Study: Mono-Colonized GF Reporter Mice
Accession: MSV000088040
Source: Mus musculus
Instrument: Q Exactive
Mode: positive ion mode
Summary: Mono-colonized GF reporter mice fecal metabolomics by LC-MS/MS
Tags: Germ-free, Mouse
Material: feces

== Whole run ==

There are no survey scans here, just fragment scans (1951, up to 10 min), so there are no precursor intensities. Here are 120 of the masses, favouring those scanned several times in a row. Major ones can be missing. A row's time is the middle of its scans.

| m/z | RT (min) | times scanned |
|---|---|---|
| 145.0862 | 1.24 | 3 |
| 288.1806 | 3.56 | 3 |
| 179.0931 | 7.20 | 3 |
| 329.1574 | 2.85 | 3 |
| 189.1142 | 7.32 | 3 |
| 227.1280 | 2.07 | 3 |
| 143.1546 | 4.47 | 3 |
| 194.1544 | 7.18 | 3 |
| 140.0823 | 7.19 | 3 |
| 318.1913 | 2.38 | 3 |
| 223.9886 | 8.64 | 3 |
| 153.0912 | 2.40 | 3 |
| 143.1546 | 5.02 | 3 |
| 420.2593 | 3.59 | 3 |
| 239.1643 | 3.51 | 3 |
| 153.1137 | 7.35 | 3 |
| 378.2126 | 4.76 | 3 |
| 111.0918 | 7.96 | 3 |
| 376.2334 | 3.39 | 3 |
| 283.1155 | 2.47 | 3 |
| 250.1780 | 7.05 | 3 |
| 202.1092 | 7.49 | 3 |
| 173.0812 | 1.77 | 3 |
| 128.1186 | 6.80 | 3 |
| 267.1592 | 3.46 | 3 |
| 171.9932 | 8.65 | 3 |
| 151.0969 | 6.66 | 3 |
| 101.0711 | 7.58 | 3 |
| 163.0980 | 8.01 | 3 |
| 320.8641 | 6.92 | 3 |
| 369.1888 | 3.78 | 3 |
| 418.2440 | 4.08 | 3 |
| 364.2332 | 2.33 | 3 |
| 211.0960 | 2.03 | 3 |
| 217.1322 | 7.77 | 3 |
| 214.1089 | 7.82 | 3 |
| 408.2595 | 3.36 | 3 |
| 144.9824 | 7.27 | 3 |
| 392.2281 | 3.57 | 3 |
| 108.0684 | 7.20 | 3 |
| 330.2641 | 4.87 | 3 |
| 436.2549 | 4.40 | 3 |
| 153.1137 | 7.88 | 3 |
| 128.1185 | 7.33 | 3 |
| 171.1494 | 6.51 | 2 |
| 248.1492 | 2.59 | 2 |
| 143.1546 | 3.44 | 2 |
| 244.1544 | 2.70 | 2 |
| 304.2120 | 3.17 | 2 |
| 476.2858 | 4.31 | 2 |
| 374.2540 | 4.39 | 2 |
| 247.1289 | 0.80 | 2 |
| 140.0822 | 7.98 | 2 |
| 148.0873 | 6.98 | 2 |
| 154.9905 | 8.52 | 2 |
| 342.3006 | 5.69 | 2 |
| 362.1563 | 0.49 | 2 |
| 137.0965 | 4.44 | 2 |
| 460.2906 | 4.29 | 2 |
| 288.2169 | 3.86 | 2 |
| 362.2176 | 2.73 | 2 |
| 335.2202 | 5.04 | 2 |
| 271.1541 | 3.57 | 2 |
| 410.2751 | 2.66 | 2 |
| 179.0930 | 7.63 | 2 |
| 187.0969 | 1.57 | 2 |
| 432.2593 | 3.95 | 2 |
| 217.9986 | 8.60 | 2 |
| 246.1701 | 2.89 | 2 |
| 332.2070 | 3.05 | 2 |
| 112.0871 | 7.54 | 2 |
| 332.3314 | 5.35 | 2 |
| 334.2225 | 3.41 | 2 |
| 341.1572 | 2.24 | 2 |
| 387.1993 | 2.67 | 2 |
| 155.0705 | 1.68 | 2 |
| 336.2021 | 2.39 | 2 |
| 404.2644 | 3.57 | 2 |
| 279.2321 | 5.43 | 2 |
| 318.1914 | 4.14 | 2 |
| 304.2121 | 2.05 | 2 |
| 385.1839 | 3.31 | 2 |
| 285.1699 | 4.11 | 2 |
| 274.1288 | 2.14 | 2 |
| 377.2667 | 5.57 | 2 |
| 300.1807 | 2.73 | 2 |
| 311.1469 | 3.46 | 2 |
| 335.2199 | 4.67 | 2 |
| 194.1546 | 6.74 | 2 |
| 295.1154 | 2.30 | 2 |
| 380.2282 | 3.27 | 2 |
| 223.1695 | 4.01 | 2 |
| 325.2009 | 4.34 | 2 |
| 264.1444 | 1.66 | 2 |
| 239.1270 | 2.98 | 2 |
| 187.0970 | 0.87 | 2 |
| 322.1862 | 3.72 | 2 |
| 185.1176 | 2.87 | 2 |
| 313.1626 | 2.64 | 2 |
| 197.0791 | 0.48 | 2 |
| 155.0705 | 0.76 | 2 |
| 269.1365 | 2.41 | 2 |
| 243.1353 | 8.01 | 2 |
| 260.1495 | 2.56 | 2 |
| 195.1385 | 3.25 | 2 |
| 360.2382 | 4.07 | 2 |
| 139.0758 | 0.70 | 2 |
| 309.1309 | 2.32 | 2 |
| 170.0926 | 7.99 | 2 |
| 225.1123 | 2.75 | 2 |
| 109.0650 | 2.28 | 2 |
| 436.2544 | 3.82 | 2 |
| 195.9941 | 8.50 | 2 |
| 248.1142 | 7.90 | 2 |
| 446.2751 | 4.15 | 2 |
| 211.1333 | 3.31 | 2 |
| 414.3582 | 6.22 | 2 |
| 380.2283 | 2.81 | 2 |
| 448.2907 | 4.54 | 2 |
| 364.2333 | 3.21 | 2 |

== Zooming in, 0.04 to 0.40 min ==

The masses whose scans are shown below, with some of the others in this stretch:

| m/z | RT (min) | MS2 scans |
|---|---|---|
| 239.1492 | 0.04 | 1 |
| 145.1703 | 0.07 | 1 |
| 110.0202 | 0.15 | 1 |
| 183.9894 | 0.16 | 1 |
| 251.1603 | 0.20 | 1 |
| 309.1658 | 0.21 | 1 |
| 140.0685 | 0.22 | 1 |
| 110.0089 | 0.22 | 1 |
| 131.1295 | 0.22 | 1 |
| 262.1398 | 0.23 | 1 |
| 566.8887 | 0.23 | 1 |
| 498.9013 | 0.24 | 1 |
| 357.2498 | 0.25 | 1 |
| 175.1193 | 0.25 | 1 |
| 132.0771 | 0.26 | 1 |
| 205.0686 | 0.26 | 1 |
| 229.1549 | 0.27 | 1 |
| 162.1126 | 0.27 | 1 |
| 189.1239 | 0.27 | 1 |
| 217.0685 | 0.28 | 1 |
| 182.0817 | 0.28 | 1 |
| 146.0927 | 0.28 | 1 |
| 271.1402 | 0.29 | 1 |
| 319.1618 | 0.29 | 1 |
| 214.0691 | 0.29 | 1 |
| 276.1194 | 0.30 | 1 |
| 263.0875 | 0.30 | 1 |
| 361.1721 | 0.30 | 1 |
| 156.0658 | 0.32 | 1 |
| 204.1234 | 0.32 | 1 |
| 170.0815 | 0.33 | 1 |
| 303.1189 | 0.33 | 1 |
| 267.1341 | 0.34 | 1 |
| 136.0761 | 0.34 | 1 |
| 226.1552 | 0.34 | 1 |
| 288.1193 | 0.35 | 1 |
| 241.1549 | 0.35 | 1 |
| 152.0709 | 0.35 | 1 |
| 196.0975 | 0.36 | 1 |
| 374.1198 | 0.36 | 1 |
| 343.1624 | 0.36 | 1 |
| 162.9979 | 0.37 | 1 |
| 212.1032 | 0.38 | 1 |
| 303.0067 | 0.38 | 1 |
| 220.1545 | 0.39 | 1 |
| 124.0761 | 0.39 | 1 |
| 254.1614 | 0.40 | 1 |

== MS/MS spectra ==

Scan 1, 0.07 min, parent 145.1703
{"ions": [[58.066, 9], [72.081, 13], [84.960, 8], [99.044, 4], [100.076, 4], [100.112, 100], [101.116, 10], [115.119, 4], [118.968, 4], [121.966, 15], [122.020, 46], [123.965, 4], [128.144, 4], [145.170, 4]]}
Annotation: C8H21N2+; most likely C8H20N2 as [M+H]+. No structure assigned.
Annotated peaks:
- 145.170: precursor
- 100.112: C6H14N+ (loss of C2H7N)
- 72.081: C4H10N+ (loss of C4H11N)
- 58.066: C3H8N+ (loss of C5H13N)

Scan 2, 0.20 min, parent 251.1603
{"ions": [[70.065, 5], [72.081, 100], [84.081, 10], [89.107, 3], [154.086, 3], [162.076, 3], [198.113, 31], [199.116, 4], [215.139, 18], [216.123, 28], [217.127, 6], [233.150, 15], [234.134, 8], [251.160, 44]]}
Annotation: C10H23N2O5+; most likely C10H22N2O5 as [M+H]+. No structure assigned. Likely class: Organooxygen compounds.
Annotated peaks:
- 251.160: precursor
- 234.134: C10H20NO5+ (loss of NH3)
- 233.150: C10H21N2O4+ (loss of H2O)
- 216.123: C10H18NO4+ (loss of H2O + NH3)
- 215.139: C10H19N2O3+ (loss of 2 H2O)
- 198.113: C10H16NO3+ (loss of 2 H2O + NH3)
- 84.081: C5H10N+ (loss of C5H13NO5)
- 72.081: C4H10N+ (loss of C6H13NO5)
- 70.065: C4H8N+ (loss of C6H15NO5)
Possible structures for C10H22N2O5 [M+H]+ (probability):
- NCCCCNCC(=O)C(O)C(O)C(O)CO (in silico) (5%)
- NCCCCNC1C(O)OC(CO)C(O)C1O (in silico) (4%)
- NCCCCNCC1(O)OC(CO)C(O)C1O (in silico) (4%)
- NCCCCNC(C=O)C(O)C(O)C(O)CO (in silico) (3%)
- not listed (84%)

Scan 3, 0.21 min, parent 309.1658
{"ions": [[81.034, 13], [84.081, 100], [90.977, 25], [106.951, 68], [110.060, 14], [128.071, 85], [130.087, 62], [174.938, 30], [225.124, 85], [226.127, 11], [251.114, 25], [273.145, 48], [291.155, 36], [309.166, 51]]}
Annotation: [M+H]+ of C12H24N2O7. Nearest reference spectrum fructosyl-lysine, NC(CCCCNCC(=O)C(O)C(O)C(O)CO)C(=O)O; the fit is partial, so an isomer is as likely.
Annotated peaks:
- 309.166: precursor
- 291.155: C12H23N2O6+ (loss of H2O)
- 273.145: C12H21N2O5+ (loss of 2 H2O)
- 225.124: C11H17N2O3+
- 130.087: C6H12NO2+ (loss of C6H13NO5)
- 128.071: C6H10NO2+ (loss of C6H15NO5)
- 110.060: C6H8NO+
- 84.081: C5H10N+
- 81.034: C5H5O+

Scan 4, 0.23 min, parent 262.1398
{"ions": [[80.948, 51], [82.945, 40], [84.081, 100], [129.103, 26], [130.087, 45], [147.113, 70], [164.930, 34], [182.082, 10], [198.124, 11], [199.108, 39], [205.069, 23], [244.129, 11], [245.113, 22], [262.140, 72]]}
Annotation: C10H20N3O5+; most likely C10H19N3O5 as [M+H]+. No structure assigned. Likely class: Carboxylic acids and derivatives.
Annotated peaks:
- 262.140: precursor
- 245.113: C10H17N2O5+ (loss of NH3)
- 244.129: C10H18N3O4+ (loss of H2O)
- 199.108: C9H15N2O3+ (loss of CH5NO2)
- 198.124: C9H16N3O2+ (loss of CH2O2 + H2O)
- 182.082: C9H12NO3+
- 147.113: C6H15N2O2+ (loss of C4H5NO3)
- 130.087: C6H12NO2+ (loss of C4H8N2O3)
- 129.103: C6H13N2O+ (loss of C4H7NO4)
- 84.081: C5H10N+ (loss of C5H10N2O5)

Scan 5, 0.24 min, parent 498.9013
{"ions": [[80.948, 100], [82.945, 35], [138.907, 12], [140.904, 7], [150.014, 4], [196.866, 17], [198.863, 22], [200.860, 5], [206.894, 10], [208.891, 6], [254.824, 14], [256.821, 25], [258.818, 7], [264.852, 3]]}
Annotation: Reads as salt cluster ion.

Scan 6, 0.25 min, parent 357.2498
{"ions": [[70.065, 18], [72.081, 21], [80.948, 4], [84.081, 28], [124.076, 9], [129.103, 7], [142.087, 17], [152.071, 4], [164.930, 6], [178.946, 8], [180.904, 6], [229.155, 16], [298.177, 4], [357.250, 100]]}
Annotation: Ion formula probably C17H33N4O4+. A better scan would help confirm this.
Annotated peaks:
- 357.250: precursor
- 298.177: C14H24N3O4+ (loss of C3H9N)
- 229.155: C11H21N2O3+ (loss of C6H12N2O)
- 152.071: C8H10NO2+
- 142.087: C7H12NO2+
- 129.103: C6H13N2O+
- 124.076: C7H10NO+
- 84.081: C5H10N+
- 72.081: C4H10N+
- 70.065: C4H8N+
Possible structures for C17H32N4O4 [M+H]+ (probability):
- Leu-Lys-Pro, CC(C)CC(N)C(=O)NC(CCCCN)C(=O)N1CCCC1C(=O)O (3%)
- Pro-Lys-Ile, CCC(C)C(NC(=O)C(CCCCN)NC(=O)C1CCCN1)C(=O)O (3%)
- Lys-Pro-Ile, CCC(C)C(NC(=O)C1CCCN1C(=O)C(N)CCCCN)C(=O)O (3%)
- Lys-Ile-Pro, CCC(C)C(NC(=O)C(N)CCCCN)C(=O)N1CCCC1C(=O)O (3%)
- not listed (88%)

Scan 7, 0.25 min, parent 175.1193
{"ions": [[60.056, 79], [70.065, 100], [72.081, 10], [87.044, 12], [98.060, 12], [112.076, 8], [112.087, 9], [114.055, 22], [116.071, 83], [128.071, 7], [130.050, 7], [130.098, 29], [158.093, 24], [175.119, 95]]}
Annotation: C6H14N4O2, [M+H]+: Arginine or an isomer (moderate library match). N=C(N)NCCCC(N)C(=O)O.
Annotated peaks:
- 175.119: precursor
- 158.093: C6H12N3O2+ (loss of NH3)
- 130.098: C5H12N3O+ (loss of CH3NO)
- 116.071: C5H10NO2+ (loss of CH5N3)
- 112.087: C5H10N3+ (loss of CH5NO2)
- 72.081: C4H10N+ (loss of C2H5N3O2)
- 70.065: C4H8N+ (loss of C2H7N3O2)

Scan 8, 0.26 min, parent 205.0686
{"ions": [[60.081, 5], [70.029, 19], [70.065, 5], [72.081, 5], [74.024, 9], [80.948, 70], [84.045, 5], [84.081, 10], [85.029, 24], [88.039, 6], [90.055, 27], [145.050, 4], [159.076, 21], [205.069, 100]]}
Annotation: By mass alone: 159.076 C6H11N2O3+, 88.039 C3H6NO2+, 84.081 C5H10N+, 84.045 C4H6NO+, 74.024 C2H4NO2+, 70.065 C4H8N+, 70.029 C3H4NO+. Formula: undetermined. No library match.

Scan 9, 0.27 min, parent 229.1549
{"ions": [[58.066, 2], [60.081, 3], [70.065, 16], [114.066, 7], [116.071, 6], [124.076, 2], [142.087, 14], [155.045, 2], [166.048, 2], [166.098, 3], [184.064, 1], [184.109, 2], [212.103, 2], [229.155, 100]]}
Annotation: Tentatively Tmap, CC(C(=O)N1CCCC1C(=O)[O-])[N+](C)(C)C (C11H21N2O3, [M]+).
Annotated peaks:
- 229.155: precursor
- 142.087: C7H12NO2+ (loss of C4H9NO)
- 124.076: C7H10NO+ (loss of C4H11NO2)
- 116.071: C5H10NO2+ (loss of C6H11NO)
- 70.065: C4H8N+ (loss of C7H13NO3)
- 60.081: C3H10N+ (loss of C8H11NO3)
- 58.066: C3H8N+ (loss of C8H13NO3)
Possible structures for C11H20N2O3 [M]+ (probability):
- Tmap, CC(C(=O)N1CCCC1C(=O)[O-])[N+](C)(C)C (66%)
- not listed (34%)

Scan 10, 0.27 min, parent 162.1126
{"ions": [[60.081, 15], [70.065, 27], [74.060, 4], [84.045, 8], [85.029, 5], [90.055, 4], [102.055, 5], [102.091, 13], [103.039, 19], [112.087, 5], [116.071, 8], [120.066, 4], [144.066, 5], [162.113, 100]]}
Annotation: Ion formula C7H16NO3+; adduct and structure open.
Annotated peaks:
- 162.113: precursor
- 120.066: C4H10NO3+ (loss of C3H6)
- 116.071: C5H10NO2+ (loss of C2H6O)
- 103.039: C4H7O3+ (loss of C3H9N)
- 102.091: C5H12NO+ (loss of C2H4O2)
- 102.055: C4H8NO2+ (loss of C3H8O)
- 90.055: C3H8NO2+ (loss of C4H8O)
- 85.029: C4H5O2+
- 84.045: C4H6NO+
- 74.060: C3H8NO+ (loss of C4H8O2)
- 70.065: C4H8N+ (loss of C3H8O3)
- 60.081: C3H10N+ (loss of C4H6O3)

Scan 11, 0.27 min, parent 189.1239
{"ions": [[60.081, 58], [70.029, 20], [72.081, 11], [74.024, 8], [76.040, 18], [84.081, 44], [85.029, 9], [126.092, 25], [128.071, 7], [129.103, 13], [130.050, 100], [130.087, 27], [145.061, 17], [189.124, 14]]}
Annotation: C8H17N2O3+; most likely C8H16N2O3 as [M+H]+. No structure assigned. Likely class: Carboxylic acids and derivatives.
Annotated peaks:
- 189.124: precursor
- 145.061: C5H9N2O3+ (loss of C3H8)
- 130.087: C6H12NO2+ (loss of C2H5NO)
- 130.050: C5H8NO3+ (loss of C3H9N)
- 129.103: C6H13N2O+ (loss of C2H4O2)
- 128.071: C6H10NO2+ (loss of C2H7NO)
- 126.092: C7H12NO+ (loss of CH5NO2)
- 85.029: C4H5O2+ (loss of C4H12N2O)
- 84.081: C5H10N+ (loss of C3H7NO3)
- 76.040: C2H6NO2+ (loss of C6H11NO)
- 74.024: C2H4NO2+ (loss of C6H13NO)
- 72.081: C4H10N+ (loss of C4H7NO3)
- 70.029: C3H4NO+ (loss of C5H13NO2)
- 60.081: C3H10N+ (loss of C5H7NO3)
Possible structures for C8H16N2O3 [M+H]+ (probability):
- N-alpha-acetyllysine, CC(=O)NC(CCCCN)C(=O)O (9%)
- CC(C)NC(=O)CCC(N)C(=O)O (3%)
- not listed (88%)

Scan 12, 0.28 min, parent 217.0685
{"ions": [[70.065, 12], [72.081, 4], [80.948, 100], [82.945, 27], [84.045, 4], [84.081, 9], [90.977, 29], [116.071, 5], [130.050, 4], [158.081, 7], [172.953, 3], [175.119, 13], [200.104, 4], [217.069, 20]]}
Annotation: By mass alone: 70.065 C4H8N+. Formula: undetermined. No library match.

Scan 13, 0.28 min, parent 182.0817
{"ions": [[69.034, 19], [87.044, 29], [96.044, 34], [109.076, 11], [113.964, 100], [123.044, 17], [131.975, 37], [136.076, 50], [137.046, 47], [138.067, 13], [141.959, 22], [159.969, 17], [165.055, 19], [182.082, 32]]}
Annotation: Ion formula probably C9H12NO3+.

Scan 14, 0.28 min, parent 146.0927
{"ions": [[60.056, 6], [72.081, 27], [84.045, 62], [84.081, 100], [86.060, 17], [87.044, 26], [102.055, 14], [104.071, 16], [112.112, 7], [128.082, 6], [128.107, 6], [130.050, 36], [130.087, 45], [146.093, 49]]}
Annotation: C5H12N3O2+; most likely C5H11N3O2 as [M+H]+. No structure assigned.

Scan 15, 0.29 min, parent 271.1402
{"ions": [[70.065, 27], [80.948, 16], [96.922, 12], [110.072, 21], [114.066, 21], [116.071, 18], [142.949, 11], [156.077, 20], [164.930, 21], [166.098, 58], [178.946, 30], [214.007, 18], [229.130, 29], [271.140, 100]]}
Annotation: Tentatively CC(=O)NC(CCCNc1nc(O)c(C)[nH]1)C(=O)O (C11H18N4O4, [M+H]+). Likely class: Carboxylic acids and derivatives.
Annotated peaks:
- 271.140: precursor
- 229.130: C9H17N4O3+ (loss of C2H2O)
- 166.098: C8H12N3O+ (loss of C3H7NO3)
- 156.077: C6H10N3O2+ (loss of C5H9NO2)
- 116.071: C5H10NO2+ (loss of C6H9N3O2)
- 114.066: C4H8N3O+ (loss of C7H11NO3)
- 110.072: C5H8N3+ (loss of C6H11NO4)
- 70.065: C4H8N+
Possible structures for C11H18N4O4 [M+H]+ (probability):
- CC(=O)NC(CCCNc1nc(O)c(C)[nH]1)C(=O)O (56%)
- not listed (44%)

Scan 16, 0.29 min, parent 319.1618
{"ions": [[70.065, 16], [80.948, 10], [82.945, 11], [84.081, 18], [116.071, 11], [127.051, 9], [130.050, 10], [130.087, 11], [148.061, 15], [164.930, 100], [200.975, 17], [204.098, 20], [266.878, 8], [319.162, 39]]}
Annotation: C12H23N4O6+; most likely C12H22N4O6 as [M+H]+. No structure assigned.

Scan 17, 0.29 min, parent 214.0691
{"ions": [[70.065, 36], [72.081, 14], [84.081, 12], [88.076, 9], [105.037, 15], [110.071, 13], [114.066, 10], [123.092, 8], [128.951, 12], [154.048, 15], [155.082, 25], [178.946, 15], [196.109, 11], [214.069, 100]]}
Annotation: Ion formula probably C7H13NNaO5+. Another ion of the same compound would help confirm this.

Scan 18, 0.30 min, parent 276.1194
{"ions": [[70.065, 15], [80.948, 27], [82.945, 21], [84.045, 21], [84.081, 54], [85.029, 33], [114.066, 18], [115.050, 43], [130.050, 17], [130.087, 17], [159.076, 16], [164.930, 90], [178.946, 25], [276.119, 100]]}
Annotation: Ion formula C10H18N3O6+; adduct and structure open. Likely class: Carboxylic acids and derivatives. A better scan would help confirm this.
Annotated peaks:
- 276.119: precursor
- 159.076: C6H11N2O3+ (loss of C4H7NO3)
- 130.087: C6H12NO2+ (loss of C4H6N2O4)
- 130.050: C5H8NO3+ (loss of C5H10N2O3)
- 115.050: C4H7N2O2+ (loss of C6H11NO4)
- 114.066: C4H8N3O+ (loss of C6H10O5)
- 85.029: C4H5O2+ (loss of C6H13N3O4)
- 84.081: C5H10N+ (loss of C5H8N2O6)
- 84.045: C4H6NO+ (loss of C6H12N2O5)
- 70.065: C4H8N+

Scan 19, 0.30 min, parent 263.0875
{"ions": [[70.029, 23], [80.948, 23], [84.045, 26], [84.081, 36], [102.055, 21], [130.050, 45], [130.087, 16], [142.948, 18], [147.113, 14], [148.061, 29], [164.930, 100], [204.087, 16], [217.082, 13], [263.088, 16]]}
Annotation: Ion formula C9H15N2O7+; adduct and structure open.
Annotated peaks:
- 263.088: precursor
- 217.082: C8H13N2O5+ (loss of CH2O2)
- 204.087: C8H14NO5+ (loss of CHNO2)
- 148.061: C5H10NO4+ (loss of C4H5NO3)
- 147.113: C6H15N2O2+ (loss of C3O5)
- 130.087: C6H12NO2+ (loss of C3H3NO5)
- 130.050: C5H8NO3+ (loss of C4H7NO4)
- 102.055: C4H8NO2+ (loss of C5H7NO5)
- 84.081: C5H10N+ (loss of C4H5NO7)
- 84.045: C4H6NO+ (loss of C5H9NO6)
- 70.029: C3H4NO+ (loss of C6H11NO6)

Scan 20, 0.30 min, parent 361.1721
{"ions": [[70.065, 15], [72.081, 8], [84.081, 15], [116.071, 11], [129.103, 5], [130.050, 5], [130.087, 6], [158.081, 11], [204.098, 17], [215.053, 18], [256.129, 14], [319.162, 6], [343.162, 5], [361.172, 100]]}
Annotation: Ion formula probably C14H25N4O7+.
Annotated peaks:
- 361.172: precursor
- 343.162: C14H23N4O6+ (loss of H2O)
- 319.162: C12H23N4O6+ (loss of C2H2O)
- 256.129: C11H18N3O4+ (loss of C3H7NO3)
- 204.098: C7H14N3O4+ (loss of C7H11NO3)
- 158.081: C7H12NO3+
- 130.087: C6H12NO2+
- 130.050: C5H8NO3+
- 129.103: C6H13N2O+
- 116.071: C5H10NO2+
- 84.081: C5H10N+
- 72.081: C4H10N+
- 70.065: C4H8N+
Possible structures for C14H24N4O7 [M+H]+ (probability):
- CC(=O)NC(CCCN=C1NC(=O)C(CC(O)C(O)CO)N1)C(=O)O (in silico) (18%)
- not listed (82%)

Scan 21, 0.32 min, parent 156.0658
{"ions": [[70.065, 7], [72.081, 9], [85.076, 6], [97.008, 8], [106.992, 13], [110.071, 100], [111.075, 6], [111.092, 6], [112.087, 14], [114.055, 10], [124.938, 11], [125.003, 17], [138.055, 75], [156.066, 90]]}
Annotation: Ion formula probably C7H10NO3+. Another ion of the same compound would help confirm this.

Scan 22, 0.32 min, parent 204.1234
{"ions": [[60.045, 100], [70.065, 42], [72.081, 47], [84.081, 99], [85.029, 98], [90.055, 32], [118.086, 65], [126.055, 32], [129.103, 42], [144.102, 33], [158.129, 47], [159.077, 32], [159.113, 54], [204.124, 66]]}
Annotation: Ion formula C9H18NO4+; adduct and structure open.
Annotated peaks:
- 204.124: precursor
- 144.102: C7H14NO2+ (loss of C2H4O2)
- 126.055: C6H8NO2+
- 118.086: C5H12NO2+ (loss of C4H6O2)
- 90.055: C3H8NO2+ (loss of C6H10O2)
- 85.029: C4H5O2+ (loss of C5H13NO2)
- 84.081: C5H10N+ (loss of C4H8O4)
- 72.081: C4H10N+ (loss of C5H8O4)
- 70.065: C4H8N+ (loss of C5H10O4)
- 60.045: C2H6NO+ (loss of C7H12O3)

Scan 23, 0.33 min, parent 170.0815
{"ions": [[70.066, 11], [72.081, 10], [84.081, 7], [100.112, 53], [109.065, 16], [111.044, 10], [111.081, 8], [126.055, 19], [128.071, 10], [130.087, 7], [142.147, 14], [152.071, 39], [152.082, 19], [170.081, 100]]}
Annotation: Ion formula probably C8H12NO3+.
Annotated peaks:
- 170.081: precursor
- 152.071: C8H10NO2+ (loss of H2O)
- 128.071: C6H10NO2+ (loss of C2H2O)
- 126.055: C6H8NO2+ (loss of C2H4O)
- 111.081: C7H11O+ (loss of CHNO2)
- 111.044: C6H7O2+ (loss of C2H5NO)
- 109.065: C7H9O+ (loss of CH3NO2)
- 84.081: C5H10N+ (loss of C3H2O3)
- 72.081: C4H10N+ (loss of C4H2O3)
- 70.066: C4H8N+ (loss of C4H4O3)

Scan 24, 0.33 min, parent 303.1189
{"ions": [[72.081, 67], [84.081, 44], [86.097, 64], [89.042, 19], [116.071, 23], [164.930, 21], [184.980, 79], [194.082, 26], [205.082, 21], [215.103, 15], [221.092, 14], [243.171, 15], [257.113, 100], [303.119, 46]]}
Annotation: Ion formula probably C12H19N2O7+.
Annotated peaks:
- 303.119: precursor
- 257.113: C11H17N2O5+ (loss of CH2O2)
- 221.092: C11H13N2O3+
- 215.103: C9H15N2O4+ (loss of C3H4O3)
- 205.082: C7H13N2O5+ (loss of C5H6O2)
- 194.082: C10H12NO3+ (loss of C2H7NO4)
- 116.071: C5H10NO2+ (loss of C7H9NO5)
- 86.097: C5H12N+
- 84.081: C5H10N+
- 72.081: C4H10N+

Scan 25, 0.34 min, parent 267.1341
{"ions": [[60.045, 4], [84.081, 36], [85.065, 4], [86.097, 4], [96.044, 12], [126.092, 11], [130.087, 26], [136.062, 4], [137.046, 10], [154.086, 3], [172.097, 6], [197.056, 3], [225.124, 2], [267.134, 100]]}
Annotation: Ion formula C13H19N2O4+; adduct and structure open. Likely class: Carboxylic acids and derivatives. A better scan would help confirm this.
Annotated peaks:
- 267.134: precursor
- 225.124: C11H17N2O3+ (loss of C2H2O)
- 197.056: C8H9N2O4+ (loss of C5H10)
- 172.097: C8H14NO3+ (loss of C5H5NO)
- 154.086: C8H12NO2+ (loss of C5H7NO2)
- 130.087: C6H12NO2+ (loss of C7H7NO2)
- 126.092: C7H12NO+ (loss of C6H7NO3)
- 96.044: C5H6NO+ (loss of C8H13NO3)
- 86.097: C5H12N+ (loss of C8H7NO4)
- 85.065: C5H9O+ (loss of C8H10N2O3)
- 84.081: C5H10N+ (loss of C8H9NO4)
- 60.045: C2H6NO+
Possible structures for C13H18N2O4 [M+H]+ (probability):
- CC(=O)NC(CCCCn1ccc(=O)cc1)C(=O)O (in silico) (10%)
- CC(=O)NC(CCCC[n+]1cccc(O)c1)C(=O)[O-] (in silico) (3%)
- not listed (87%)

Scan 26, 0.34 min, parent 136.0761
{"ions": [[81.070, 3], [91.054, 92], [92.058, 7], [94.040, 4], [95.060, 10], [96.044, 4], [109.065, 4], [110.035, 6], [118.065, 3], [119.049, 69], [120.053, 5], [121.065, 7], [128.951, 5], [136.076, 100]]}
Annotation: Ion formula C8H10NO+; adduct and structure open. May be an in-source fragment.
Annotated peaks:
- 136.076: precursor
- 119.049: C8H7O+ (loss of NH3)
- 109.065: C7H9O+ (loss of HCN)
- 96.044: C5H6NO+ (loss of C3H4)
- 91.054: C7H7+ (loss of CH3NO)

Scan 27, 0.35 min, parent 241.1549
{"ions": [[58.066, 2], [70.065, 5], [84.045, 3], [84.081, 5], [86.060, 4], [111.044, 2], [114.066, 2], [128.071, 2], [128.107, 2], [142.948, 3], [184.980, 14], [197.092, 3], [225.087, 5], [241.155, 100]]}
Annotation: C12H21N2O3+; most likely C12H20N2O3 as [M+H]+. No structure assigned. A better scan would help confirm this.
Annotated peaks:
- 241.155: precursor
- 197.092: C9H13N2O3+ (loss of C3H8)
- 128.107: C7H14NO+ (loss of C5H7NO2)
- 128.071: C6H10NO2+ (loss of C6H11NO)
- 111.044: C6H7O2+ (loss of C6H14N2O)
- 86.060: C4H8NO+ (loss of C8H13NO2)
- 84.081: C5H10N+ (loss of C7H11NO3)
- 84.045: C4H6NO+ (loss of C8H15NO2)
- 70.065: C4H8N+ (loss of C8H13NO3)
- 58.066: C3H8N+ (loss of C9H13NO3)

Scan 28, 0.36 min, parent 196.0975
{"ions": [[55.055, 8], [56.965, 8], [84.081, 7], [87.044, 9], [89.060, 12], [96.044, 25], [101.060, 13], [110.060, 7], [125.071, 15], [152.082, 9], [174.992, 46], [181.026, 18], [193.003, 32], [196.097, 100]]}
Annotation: Ion formula probably C10H14NO3+. A better scan would help confirm this.

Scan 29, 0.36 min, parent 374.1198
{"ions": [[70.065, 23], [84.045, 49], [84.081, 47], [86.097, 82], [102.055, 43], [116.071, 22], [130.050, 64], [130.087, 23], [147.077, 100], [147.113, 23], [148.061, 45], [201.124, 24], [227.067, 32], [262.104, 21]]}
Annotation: C14H20N3O9+; most likely C14H19N3O9 as [M+H]+. No structure assigned.
Annotated peaks:
- 262.104: C9H16N3O6+ (loss of C5H4O3)
- 227.067: C9H11N2O5+ (loss of C5H9NO4)
- 201.124: C9H17N2O3+ (loss of C5H3NO6)
- 148.061: C5H10NO4+
- 147.113: C6H15N2O2+
- 147.077: C5H11N2O3+
- 130.087: C6H12NO2+
- 130.050: C5H8NO3+
- 116.071: C5H10NO2+
- 102.055: C4H8NO2+
- 86.097: C5H12N+
- 84.081: C5H10N+
- 84.045: C4H6NO+
- 70.065: C4H8N+

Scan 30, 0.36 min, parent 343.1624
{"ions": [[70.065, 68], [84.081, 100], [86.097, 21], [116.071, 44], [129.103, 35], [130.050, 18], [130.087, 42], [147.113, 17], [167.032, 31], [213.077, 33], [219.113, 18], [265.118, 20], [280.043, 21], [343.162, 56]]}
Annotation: By mass alone: 147.113 C6H15N2O2+, 130.087 C6H12NO2+, 130.050 C5H8NO3+, 129.103 C6H13N2O+, 116.071 C5H10NO2+, 86.097 C5H12N+, 84.081 C5H10N+, 70.065 C4H8N+. Formula: undetermined. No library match.

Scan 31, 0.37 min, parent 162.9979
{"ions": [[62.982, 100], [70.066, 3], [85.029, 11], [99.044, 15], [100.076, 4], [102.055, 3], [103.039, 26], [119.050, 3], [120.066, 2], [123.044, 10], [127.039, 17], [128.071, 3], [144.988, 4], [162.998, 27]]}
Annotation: Formula: undetermined. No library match.

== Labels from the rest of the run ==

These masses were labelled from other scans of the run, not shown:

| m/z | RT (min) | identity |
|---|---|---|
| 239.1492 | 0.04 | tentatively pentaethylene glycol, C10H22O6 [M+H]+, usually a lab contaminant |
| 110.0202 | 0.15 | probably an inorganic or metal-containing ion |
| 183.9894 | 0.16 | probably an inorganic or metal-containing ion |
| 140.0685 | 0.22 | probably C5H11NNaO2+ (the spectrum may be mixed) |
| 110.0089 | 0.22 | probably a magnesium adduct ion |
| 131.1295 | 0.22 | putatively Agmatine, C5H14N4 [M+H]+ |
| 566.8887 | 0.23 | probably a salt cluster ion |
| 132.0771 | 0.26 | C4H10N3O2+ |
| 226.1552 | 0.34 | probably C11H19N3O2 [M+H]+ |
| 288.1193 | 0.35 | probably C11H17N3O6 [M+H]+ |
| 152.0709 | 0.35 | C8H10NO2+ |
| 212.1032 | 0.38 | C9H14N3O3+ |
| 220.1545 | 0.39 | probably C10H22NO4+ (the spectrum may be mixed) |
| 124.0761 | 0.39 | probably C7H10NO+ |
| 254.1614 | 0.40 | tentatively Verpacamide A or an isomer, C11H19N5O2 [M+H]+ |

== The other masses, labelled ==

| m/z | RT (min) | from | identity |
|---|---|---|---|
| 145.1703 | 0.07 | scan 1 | probably C8H20N2 [M+H]+ |
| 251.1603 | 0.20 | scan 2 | probably C10H22N2O5 [M+H]+ |
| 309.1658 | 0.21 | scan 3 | tentatively fructosyl-lysine or an isomer, C12H24N2O7 [M+H]+ |
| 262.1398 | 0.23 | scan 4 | probably C10H19N3O5 [M+H]+ |
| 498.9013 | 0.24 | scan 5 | probably a salt cluster ion |
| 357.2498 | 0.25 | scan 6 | tentatively C17H33N4O4+ |
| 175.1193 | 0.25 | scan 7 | tentatively Arginine or an isomer, C6H14N4O2 [M+H]+ |
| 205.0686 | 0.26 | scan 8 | not assigned |
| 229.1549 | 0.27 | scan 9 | tentatively Tmap, C11H21N2O3 [M]+ |
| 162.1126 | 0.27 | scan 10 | C7H16NO3+ |
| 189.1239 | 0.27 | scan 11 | probably C8H16N2O3 [M+H]+ |
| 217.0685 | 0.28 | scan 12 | not assigned |
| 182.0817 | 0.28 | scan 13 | tentatively C9H12NO3+ |
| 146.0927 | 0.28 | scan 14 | probably C5H11N3O2 [M+H]+ |
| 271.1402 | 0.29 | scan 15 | tentatively CC(=O)NC(CCCNc1nc(O)c(C)[nH]1)C(=O)O, C11H18N4O4 [M+H]+ |
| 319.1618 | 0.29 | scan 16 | probably C12H22N4O6 [M+H]+ |
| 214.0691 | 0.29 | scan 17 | tentatively C7H13NNaO5+ |
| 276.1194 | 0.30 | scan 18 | probably C10H18N3O6+ |
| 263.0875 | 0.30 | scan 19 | C9H15N2O7+ |
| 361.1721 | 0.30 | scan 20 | tentatively C14H25N4O7+ |
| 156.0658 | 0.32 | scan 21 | tentatively C7H10NO3+ |
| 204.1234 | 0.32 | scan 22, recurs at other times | C9H18NO4+ (perhaps background, or a peak's tail) |
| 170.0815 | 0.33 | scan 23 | tentatively C8H12NO3+ |
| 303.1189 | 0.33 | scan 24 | tentatively C12H19N2O7+ |
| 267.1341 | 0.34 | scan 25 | probably C13H19N2O4+ |
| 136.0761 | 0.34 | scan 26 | C8H10NO+ |
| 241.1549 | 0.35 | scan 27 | probably C12H20N2O3 [M+H]+ |
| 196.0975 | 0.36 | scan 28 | tentatively C10H14NO3+ |
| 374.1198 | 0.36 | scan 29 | probably C14H19N3O9 [M+H]+ |
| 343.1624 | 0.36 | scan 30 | not assigned |
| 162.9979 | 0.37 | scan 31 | not assigned |
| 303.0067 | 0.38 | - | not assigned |